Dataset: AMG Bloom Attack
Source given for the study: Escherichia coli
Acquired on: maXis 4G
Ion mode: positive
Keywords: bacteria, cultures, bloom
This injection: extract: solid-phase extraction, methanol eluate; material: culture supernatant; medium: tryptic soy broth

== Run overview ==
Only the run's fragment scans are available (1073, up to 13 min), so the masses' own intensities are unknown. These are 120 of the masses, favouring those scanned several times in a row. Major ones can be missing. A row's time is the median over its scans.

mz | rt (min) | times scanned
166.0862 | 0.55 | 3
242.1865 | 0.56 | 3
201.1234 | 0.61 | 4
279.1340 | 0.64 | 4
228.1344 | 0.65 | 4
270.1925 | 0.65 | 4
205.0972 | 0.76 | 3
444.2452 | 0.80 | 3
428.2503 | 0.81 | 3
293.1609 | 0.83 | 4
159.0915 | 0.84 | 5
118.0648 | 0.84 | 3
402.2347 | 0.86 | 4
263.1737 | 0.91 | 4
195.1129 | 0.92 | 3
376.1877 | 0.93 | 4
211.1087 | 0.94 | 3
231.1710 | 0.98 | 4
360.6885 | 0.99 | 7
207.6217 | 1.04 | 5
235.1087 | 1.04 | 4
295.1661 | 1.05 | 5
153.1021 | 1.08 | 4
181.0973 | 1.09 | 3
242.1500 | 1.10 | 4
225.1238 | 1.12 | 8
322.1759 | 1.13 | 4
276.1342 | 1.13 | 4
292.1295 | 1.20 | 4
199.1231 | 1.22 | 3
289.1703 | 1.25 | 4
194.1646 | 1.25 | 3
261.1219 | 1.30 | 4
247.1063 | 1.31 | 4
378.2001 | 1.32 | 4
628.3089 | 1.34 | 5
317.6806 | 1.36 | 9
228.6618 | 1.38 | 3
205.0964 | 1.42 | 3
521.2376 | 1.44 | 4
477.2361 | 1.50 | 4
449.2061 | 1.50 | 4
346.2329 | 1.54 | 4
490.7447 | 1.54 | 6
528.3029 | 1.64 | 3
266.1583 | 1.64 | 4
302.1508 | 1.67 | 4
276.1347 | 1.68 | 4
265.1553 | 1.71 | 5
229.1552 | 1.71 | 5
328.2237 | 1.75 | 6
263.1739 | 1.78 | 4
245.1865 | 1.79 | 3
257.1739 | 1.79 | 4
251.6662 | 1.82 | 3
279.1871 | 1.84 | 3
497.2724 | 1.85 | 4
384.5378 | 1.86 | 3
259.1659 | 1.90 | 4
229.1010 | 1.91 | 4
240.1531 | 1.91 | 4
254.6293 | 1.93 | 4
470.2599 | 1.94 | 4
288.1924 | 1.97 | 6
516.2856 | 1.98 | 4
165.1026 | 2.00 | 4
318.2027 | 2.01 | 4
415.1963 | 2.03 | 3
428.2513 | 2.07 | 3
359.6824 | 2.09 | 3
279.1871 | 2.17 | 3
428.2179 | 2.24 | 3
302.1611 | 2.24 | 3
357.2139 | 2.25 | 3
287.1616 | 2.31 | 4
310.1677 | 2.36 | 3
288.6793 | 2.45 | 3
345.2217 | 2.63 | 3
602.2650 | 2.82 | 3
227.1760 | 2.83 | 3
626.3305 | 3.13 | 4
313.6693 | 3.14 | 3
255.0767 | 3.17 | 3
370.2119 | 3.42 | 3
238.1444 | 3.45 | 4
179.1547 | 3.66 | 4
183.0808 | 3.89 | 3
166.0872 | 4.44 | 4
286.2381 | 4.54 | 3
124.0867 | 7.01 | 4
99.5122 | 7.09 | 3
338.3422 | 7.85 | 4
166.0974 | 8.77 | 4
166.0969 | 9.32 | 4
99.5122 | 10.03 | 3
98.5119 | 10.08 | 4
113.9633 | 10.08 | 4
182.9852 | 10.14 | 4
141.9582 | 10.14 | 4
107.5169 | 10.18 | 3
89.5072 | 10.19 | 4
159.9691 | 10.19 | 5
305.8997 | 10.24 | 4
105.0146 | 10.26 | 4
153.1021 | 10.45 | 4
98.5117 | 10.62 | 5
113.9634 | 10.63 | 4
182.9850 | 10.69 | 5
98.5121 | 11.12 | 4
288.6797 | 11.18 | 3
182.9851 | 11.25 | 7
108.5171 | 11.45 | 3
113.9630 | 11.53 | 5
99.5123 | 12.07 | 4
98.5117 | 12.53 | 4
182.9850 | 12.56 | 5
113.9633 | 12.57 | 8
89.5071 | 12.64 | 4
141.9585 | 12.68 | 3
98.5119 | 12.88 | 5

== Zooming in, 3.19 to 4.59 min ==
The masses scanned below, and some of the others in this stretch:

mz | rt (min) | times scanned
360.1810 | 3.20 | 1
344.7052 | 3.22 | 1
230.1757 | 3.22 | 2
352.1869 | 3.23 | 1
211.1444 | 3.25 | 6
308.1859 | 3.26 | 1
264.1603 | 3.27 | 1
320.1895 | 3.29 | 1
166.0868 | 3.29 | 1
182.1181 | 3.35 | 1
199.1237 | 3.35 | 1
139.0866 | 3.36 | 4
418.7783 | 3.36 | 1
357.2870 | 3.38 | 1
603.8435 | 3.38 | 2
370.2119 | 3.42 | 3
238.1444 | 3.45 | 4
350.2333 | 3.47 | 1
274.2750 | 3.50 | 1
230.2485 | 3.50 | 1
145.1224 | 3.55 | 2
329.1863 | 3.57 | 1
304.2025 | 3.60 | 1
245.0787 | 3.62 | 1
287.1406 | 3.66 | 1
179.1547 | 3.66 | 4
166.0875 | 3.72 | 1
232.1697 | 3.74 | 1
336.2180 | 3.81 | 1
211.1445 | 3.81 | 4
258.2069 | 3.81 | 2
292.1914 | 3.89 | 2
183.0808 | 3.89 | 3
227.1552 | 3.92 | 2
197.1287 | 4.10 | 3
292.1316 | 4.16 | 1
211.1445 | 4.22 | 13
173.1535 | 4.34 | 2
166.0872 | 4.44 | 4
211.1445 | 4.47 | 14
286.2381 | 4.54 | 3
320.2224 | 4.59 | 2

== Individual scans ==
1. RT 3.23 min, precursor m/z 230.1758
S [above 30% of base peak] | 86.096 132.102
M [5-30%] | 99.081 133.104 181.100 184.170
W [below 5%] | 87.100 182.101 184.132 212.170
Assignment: Likely formula C12H23NO3 ([M+H]+, ion C12H24NO3+). (p = 0.98) Likely class: Carboxylic acids and derivatives.

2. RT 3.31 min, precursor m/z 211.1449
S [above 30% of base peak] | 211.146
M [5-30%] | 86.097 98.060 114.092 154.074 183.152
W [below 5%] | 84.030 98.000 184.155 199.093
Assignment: [M+H]+ of C11H18N2O2; a weak lead is Cyclo(proline-leucine), CC(C)CC1NC(=O)C2CCCN2C1=O or something close to it. (p = 0.58) Likely class: Carboxylic acids and derivatives.

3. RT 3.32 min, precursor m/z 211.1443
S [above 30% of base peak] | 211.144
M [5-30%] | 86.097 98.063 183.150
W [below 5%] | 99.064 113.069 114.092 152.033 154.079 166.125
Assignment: Mass differences fit CO to 183.150. Likely formula C11H18N2O2 ([M+H]+, ion C11H19N2O2+). (p = 0.87). Likely class: Carboxylic acids and derivatives.
Possible structures for C11H18N2O2 [M+H]+ (probability): Cyclo(proline-leucine), CC(C)CC1NC(=O)C2CCCN2C1=O, p=0.34; CCCCC1NC(=O)C2CCCN2C1=O, p=0.09; something else, p=0.57

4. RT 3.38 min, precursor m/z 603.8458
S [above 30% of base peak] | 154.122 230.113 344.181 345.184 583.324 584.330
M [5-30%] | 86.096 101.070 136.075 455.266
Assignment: Small ions: 101.070 C4H9N2O+, 86.096 C5H12N+.

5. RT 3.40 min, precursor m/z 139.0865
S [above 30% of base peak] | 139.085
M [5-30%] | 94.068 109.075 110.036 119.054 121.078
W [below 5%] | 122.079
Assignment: Mass differences fit CH2O to 109.075. The ion is C7H11N2O+. A better scan would help confirm this.

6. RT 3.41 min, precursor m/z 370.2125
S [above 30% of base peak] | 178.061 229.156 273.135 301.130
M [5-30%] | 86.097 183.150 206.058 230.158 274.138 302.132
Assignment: Ion formula probably C21H28N3O3+. This ion alone may not settle the call. (p = 0.64)

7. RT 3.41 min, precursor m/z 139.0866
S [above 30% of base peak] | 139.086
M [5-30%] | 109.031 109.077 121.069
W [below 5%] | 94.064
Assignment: Mass differences fit CH2O to 109.077, CH3NO to 94.064. Likely formula C7H10N2O ([M+H]+, ion C7H11N2O+).

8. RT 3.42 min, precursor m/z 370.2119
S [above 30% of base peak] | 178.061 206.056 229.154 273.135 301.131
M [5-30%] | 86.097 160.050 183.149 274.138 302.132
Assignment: Ion formula probably C21H28N3O3+. This ion alone may not settle the call. (p = 0.52)

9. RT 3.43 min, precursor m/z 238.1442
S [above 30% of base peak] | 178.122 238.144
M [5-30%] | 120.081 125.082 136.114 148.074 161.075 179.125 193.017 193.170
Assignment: Mass differences fit C2H4O2 to 178.122. Ion formula probably C13H20NO3+. (p = 0.82)

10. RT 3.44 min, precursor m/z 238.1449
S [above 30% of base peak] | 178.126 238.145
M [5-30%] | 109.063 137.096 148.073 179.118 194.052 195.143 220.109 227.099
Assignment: The ion is C13H20NO3+. A better scan would help confirm this. Much of the strong signal is not assigned to this ion.

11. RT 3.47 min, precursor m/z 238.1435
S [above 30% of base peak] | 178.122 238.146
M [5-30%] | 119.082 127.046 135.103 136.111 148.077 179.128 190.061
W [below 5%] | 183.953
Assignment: Mass differences fit C2H4O2 to 178.122. Likely formula C13H19NO3 ([M+H]+, ion C13H20NO3+). A better scan would help confirm this. (p = 0.83)

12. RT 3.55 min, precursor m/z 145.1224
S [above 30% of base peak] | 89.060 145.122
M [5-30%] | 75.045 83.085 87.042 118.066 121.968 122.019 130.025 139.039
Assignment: Mass differences fit C4H8 to 89.060. Likely formula C8H16O2 ([M+H]+, ion C8H17O2+). A better scan would help confirm this. (p = 0.88).
Possible structures for C8H16O2 [M+H]+ (probability): octanoate, CCCCCCCC(=O)O, p=0.35; Methyl heptanoate, CCCCCCC(=O)OC, p=0.09; Isobutyl butyrate, CCCC(=O)OCC(C)C, p=0.08; something else, p=0.48

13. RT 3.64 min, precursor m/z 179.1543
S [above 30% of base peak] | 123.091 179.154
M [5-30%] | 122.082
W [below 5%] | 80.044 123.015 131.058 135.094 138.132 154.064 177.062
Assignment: Mass differences fit C4H8 to 123.091. Likely formula C11H18N2 ([M+H]+, ion C11H19N2+). (p = 0.86).
Possible structures for C11H18N2 [M+H]+ (probability): Cc1cnc(C)c(CCC(C)C)n1, p=0.35; 2,3-dimethyl-5-(2-methylbutyl)pyrazine, CCC(C)Cc1cnc(C)c(C)n1, p=0.08; 4,6-dimethyl-2-(2-methylbutyl)pyrimidine, CCC(C)Cc1nc(C)cc(C)n1, p=0.07; 2,5-Dimethyl-3-(2-methylbutyl)pyrazine, CCC(C)Cc1nc(C)cnc1C, p=0.06; 3,5-dimethyl-2-(3-methylbutyl)pyrazine, Cc1cnc(CCC(C)C)c(C)n1, p=0.06; something else, p=0.38

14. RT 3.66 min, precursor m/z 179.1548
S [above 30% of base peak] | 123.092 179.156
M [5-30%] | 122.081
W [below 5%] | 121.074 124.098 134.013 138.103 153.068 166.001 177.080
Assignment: Mass differences fit C4H8 to 123.092. Likely formula C11H18N2 ([M+H]+, ion C11H19N2+). (p = 0.92). Likely class: Diazines. A better scan would help confirm this.
Possible structures for C11H18N2 [M+H]+ (probability): Cc1cnc(C)c(CCC(C)C)n1, p=0.43; 3,5-dimethyl-2-(3-methylbutyl)pyrazine, Cc1cnc(CCC(C)C)c(C)n1, p=0.11; 5-Isopentyl-2,3-dimethylpyrazine, Cc1ncc(CCC(C)C)nc1C, p=0.04; something else, p=0.42

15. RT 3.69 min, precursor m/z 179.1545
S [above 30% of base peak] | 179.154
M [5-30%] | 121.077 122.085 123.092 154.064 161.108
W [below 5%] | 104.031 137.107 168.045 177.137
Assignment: Mass differences fit C3H6 to 137.107, C4H8 to 123.092. Likely formula C11H18N2 ([M+H]+, ion C11H19N2+). (p = 0.81).
Possible structures for C11H18N2 [M+H]+ (probability): Cc1cnc(C)c(CCC(C)C)n1, p=0.35; CC(C)Cc1cnc(C(C)C)cn1, p=0.06; 5-Isopentyl-2,3-dimethylpyrazine, Cc1ncc(CCC(C)C)nc1C, p=0.06; 2,5-Dimethyl-3-(2-methylbutyl)pyrazine, CCC(C)Cc1nc(C)cnc1C, p=0.04; something else, p=0.49

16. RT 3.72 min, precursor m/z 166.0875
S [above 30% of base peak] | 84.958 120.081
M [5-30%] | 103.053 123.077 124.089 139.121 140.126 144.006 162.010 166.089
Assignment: Likely formula C9H11NO2 ([M+H]+, ion C9H12NO2+). (p = 0.95).
Possible structures (probability): Phenylalanine, NC(Cc1ccccc1)C(=O)O as [M+H]+, p=0.15; Cinnamic acid, O=C(O)C=Cc1ccccc1 as [M+NH4]+, p=0.05; something else, p=0.80

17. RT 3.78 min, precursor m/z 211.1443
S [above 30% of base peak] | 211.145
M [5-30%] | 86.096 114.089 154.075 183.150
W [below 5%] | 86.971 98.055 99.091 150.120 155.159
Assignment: Mass differences fit CO to 183.150. [M+H]+ of C11H18N2O2; a weak lead is Cyclo(proline-leucine), CC(C)CC1NC(=O)C2CCCN2C1=O or something close to it. (p = 0.59) Likely class: Carboxylic acids and derivatives.

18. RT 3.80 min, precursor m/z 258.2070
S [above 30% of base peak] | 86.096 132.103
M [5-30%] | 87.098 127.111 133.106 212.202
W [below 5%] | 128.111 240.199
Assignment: Likely formula C14H27NO3 ([M+H]+, ion C14H28NO3+). (p = 0.99). Likely class: Carboxylic acids and derivatives.
Possible structures for C14H27NO3 [M+H]+ (probability): Leu-C8:0, CCCCCCCC(=O)NC(CC(C)C)C(=O)O, p=0.14; 3-methyl-2-(octanoylamino)pentanoic acid, CCCCCCCC(=O)NC(C(=O)O)C(C)CC (in silico), p=0.06; something else, p=0.80

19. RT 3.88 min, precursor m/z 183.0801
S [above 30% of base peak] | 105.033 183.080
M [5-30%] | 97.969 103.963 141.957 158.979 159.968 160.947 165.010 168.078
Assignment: Mass differences fit C6H6 to 105.033. Likely Benzophenone, O=C(c1ccccc1)c1ccccc1 (C13H10O, [M+H]+). (p = 0.87). Likely class: Benzene and substituted derivatives. A better scan would help confirm this.
Possible structures for C13H10O [M+H]+ (probability): Benzophenone, O=C(c1ccccc1)c1ccccc1, p=0.87; something else, p=0.13

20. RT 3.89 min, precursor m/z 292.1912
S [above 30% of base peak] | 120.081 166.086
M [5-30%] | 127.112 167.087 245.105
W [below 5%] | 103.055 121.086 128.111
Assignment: [M+H]+ of C17H25NO3. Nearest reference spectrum Phe-C8:0, CCCCCCCC(=O)NC(Cc1ccccc1)C(=O)O; the fit is partial, so an isomer is as likely.

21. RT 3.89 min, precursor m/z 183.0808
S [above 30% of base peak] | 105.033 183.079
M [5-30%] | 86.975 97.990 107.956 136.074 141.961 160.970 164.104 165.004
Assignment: Mass differences fit C6H6 to 105.033. Likely formula C13H10O ([M+H]+, ion C13H11O+). (p = 0.87).
Possible structures for C13H10O [M+H]+ (probability): Benzophenone, O=C(c1ccccc1)c1ccccc1, p=0.43; 2-cyclopenta-2,4-dien-1-ylidene-1-phenylethanone, O=C(C=C1C=CC=C1)c1ccccc1, p=0.03; something else, p=0.54

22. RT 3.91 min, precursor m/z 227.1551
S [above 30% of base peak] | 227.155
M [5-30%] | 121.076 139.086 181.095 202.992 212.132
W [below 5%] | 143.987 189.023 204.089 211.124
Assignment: Ion formula probably C15H19N2+.

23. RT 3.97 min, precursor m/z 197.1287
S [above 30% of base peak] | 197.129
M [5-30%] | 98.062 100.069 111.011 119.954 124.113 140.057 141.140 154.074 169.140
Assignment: Ion formula probably C10H17N2O2+.

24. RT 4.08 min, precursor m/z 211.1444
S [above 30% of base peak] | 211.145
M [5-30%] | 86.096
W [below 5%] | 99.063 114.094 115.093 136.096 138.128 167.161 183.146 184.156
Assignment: Likely formula C11H18N2O2 ([M+H]+, ion C11H19N2O2+).

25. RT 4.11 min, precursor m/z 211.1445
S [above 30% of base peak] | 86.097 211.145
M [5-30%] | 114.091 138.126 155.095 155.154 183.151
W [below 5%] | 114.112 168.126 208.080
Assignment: Likely formula C11H18N2O2 ([M+H]+, ion C11H19N2O2+). (p = 0.84).
Possible structures for C11H18N2O2 [M+H]+ (probability): Cyclo(proline-leucine), CC(C)CC1NC(=O)C2CCCN2C1=O, p=0.22; CCCCC1NC(=O)C2CCCN2C1=O, p=0.04; something else, p=0.74

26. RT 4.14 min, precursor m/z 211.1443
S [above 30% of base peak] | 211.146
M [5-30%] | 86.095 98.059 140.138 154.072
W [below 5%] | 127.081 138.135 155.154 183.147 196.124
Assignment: Mass differences fit CO to 183.147. Likely formula C11H18N2O2 ([M+H]+, ion C11H19N2O2+). (p = 0.75). Likely class: Carboxylic acids and derivatives.
Possible structures for C11H18N2O2 [M+H]+ (probability): Cyclo(proline-leucine), CC(C)CC1NC(=O)C2CCCN2C1=O, p=0.11; CCCCC1NC(=O)C2CCCN2C1=O, p=0.04; something else, p=0.85

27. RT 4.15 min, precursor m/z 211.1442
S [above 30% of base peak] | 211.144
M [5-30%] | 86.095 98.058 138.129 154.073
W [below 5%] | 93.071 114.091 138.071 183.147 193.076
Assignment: The ion is C11H19N2O2+. (p = 0.97). Likely class: Carboxylic acids and derivatives.
Possible structures for C11H18N2O2 [M+H]+ (probability): Cyclo(proline-leucine), CC(C)CC1NC(=O)C2CCCN2C1=O, p=0.11; CCCCC1NC(=O)C2CCCN2C1=O, p=0.09; something else, p=0.80

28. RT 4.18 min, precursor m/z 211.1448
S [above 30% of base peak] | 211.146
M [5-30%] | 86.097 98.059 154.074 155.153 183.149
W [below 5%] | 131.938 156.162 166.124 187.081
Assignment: Mass differences fit CO to 183.149, CH3NO to 166.124. Likely formula C11H18N2O2 ([M+H]+, ion C11H19N2O2+). (p = 0.77). Likely class: Carboxylic acids and derivatives.
Possible structures for C11H18N2O2 [M+H]+ (probability): Cyclo(proline-leucine), CC(C)CC1NC(=O)C2CCCN2C1=O, p=0.10; CCCCC1NC(=O)C2CCCN2C1=O, p=0.03; something else, p=0.87

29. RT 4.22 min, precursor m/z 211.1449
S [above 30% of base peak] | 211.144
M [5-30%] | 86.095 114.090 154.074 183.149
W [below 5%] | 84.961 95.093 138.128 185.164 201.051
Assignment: Mass differences fit CO to 183.149. [M+H]+ of C11H18N2O2; a weak lead is Cyclo(proline-leucine), CC(C)CC1NC(=O)C2CCCN2C1=O or something close to it. (p = 0.63). Likely class: Carboxylic acids and derivatives.
Possible structures for C11H18N2O2 [M+H]+ (probability): Cyclo(proline-leucine), CC(C)CC1NC(=O)C2CCCN2C1=O, p=0.43; CCCCC1NC(=O)C2CCCN2C1=O, p=0.07; something else, p=0.50

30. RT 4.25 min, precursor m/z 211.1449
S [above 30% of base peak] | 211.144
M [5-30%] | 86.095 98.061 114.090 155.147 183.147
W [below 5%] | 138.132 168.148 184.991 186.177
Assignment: [M+H]+ of C11H18N2O2; a weak lead is Cyclo(proline-leucine), CC(C)CC1NC(=O)C2CCCN2C1=O or something close to it.

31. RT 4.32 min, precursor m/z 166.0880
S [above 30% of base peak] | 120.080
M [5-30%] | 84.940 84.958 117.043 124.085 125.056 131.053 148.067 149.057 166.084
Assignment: Likely formula C9H11NO2 ([M+H]+, ion C9H12NO2+). (p = 0.88).
Possible structures for C9H11NO2 [M+H]+ (probability): Phenylalanine, NC(Cc1ccccc1)C(=O)O, p=0.21; something else, p=0.79

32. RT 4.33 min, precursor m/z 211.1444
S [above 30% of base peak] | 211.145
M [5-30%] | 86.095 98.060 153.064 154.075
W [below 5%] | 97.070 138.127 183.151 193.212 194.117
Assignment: Mass differences fit NH3 to 194.117. [M+H]+ of C11H18N2O2; a weak lead is Cyclo(proline-leucine), CC(C)CC1NC(=O)C2CCCN2C1=O or something close to it. (p = 0.57) Likely class: Carboxylic acids and derivatives.

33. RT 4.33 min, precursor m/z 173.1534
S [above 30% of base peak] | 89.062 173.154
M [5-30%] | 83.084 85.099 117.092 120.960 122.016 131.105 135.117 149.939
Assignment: Mass differences fit C3H6 to 131.105. Likely formula C10H20O2 ([M+H]+, ion C10H21O2+).

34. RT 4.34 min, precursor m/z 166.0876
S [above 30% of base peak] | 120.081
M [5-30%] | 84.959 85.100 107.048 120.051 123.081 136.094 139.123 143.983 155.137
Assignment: Likely formula C9H11NO2 ([M+H]+, ion C9H12NO2+). (p = 0.93).
Possible structures for C9H11NO2 [M+H]+ (probability): Phenylalanine, NC(Cc1ccccc1)C(=O)O, p=0.27; something else, p=0.73

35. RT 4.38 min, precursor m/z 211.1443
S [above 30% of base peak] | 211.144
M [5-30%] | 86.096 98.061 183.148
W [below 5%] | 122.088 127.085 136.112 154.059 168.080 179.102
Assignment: Mass differences fit CO to 183.148, C2H5NO2 to 136.112. Likely formula C11H18N2O2 ([M+H]+, ion C11H19N2O2+). (p = 0.87). Likely class: Carboxylic acids and derivatives.
Possible structures for C11H18N2O2 [M+H]+ (probability): Cyclo(proline-leucine), CC(C)CC1NC(=O)C2CCCN2C1=O, p=0.21; CCCCC1NC(=O)C2CCCN2C1=O, p=0.04; something else, p=0.75

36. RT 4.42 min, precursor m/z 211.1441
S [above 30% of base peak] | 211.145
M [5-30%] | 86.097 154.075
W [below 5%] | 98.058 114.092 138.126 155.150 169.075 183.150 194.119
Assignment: Mass differences fit CO to 183.150. [M+H]+ of C11H18N2O2; a weak lead is Cyclo(proline-leucine), CC(C)CC1NC(=O)C2CCCN2C1=O or something close to it. (p = 0.57) Likely class: Carboxylic acids and derivatives.

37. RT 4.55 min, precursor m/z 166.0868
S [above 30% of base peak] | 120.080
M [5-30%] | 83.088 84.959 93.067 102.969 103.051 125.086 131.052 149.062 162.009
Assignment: The ion is C9H12NO2+. May be an in-source fragment. (p = 1.00)

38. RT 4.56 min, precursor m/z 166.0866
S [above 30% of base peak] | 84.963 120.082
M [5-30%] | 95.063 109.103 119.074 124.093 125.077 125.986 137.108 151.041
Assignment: The ion is C9H12NO2+. May be an in-source fragment. (p = 1.00)

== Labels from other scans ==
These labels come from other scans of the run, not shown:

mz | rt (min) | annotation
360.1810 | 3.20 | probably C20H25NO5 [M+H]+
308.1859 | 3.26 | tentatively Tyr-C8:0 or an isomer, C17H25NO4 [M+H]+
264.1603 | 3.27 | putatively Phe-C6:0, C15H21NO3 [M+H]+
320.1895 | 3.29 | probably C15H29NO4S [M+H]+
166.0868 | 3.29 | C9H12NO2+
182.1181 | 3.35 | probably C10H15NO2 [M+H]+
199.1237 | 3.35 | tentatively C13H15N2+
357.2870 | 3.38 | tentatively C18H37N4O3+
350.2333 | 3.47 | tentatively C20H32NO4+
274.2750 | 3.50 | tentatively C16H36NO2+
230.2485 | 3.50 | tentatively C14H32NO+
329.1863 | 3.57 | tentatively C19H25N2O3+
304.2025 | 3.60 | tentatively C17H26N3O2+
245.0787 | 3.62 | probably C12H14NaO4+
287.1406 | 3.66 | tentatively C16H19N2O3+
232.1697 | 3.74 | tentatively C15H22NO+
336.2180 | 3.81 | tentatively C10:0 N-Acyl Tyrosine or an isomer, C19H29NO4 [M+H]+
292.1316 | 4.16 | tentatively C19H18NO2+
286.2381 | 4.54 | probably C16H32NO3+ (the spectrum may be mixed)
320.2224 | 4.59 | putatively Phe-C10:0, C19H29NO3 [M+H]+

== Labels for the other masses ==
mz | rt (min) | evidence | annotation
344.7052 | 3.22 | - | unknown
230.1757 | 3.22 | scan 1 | probably C12H23NO3 [M+H]+
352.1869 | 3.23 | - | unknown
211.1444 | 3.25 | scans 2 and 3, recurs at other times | tentatively Cyclo(proline-leucine) or an isomer, C11H18N2O2 [M+H]+ (perhaps background, or a peak's tail)
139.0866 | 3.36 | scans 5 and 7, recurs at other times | probably C7H10N2O [M+H]+ (perhaps background, or a peak's tail)
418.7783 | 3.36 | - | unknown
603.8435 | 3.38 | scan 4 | unknown
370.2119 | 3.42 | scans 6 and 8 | tentatively C21H28N3O3+
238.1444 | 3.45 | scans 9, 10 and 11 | probably C13H19NO3 [M+H]+
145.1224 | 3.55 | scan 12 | probably C8H16O2 [M+H]+
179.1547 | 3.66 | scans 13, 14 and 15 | probably C11H18N2 [M+H]+
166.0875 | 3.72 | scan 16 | probably C9H11NO2 [M+H]+
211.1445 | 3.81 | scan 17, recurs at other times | tentatively Cyclo(proline-leucine) or an isomer, C11H18N2O2 [M+H]+ (perhaps background, or a peak's tail)
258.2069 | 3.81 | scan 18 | probably C14H27NO3 [M+H]+
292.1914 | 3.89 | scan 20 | tentatively Phe-C8:0 or an isomer, C17H25NO3 [M+H]+
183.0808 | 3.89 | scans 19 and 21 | likely Benzophenone, C13H10O [M+H]+, usually a lab contaminant
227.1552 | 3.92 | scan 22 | tentatively C15H19N2+
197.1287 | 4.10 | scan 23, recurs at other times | tentatively C10H17N2O2+ (perhaps background, or a peak's tail)
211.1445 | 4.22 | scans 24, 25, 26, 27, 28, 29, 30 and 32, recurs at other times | tentatively Cyclo(proline-leucine) or an isomer, C11H18N2O2 [M+H]+ (perhaps background, or a peak's tail)
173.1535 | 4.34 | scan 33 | probably C10H20O2 [M+H]+
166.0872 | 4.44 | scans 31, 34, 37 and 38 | probably C9H11NO2 [M+H]+
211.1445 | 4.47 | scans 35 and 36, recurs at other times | tentatively Cyclo(proline-leucine) or an isomer, C11H18N2O2 [M+H]+ (perhaps background, or a peak's tail)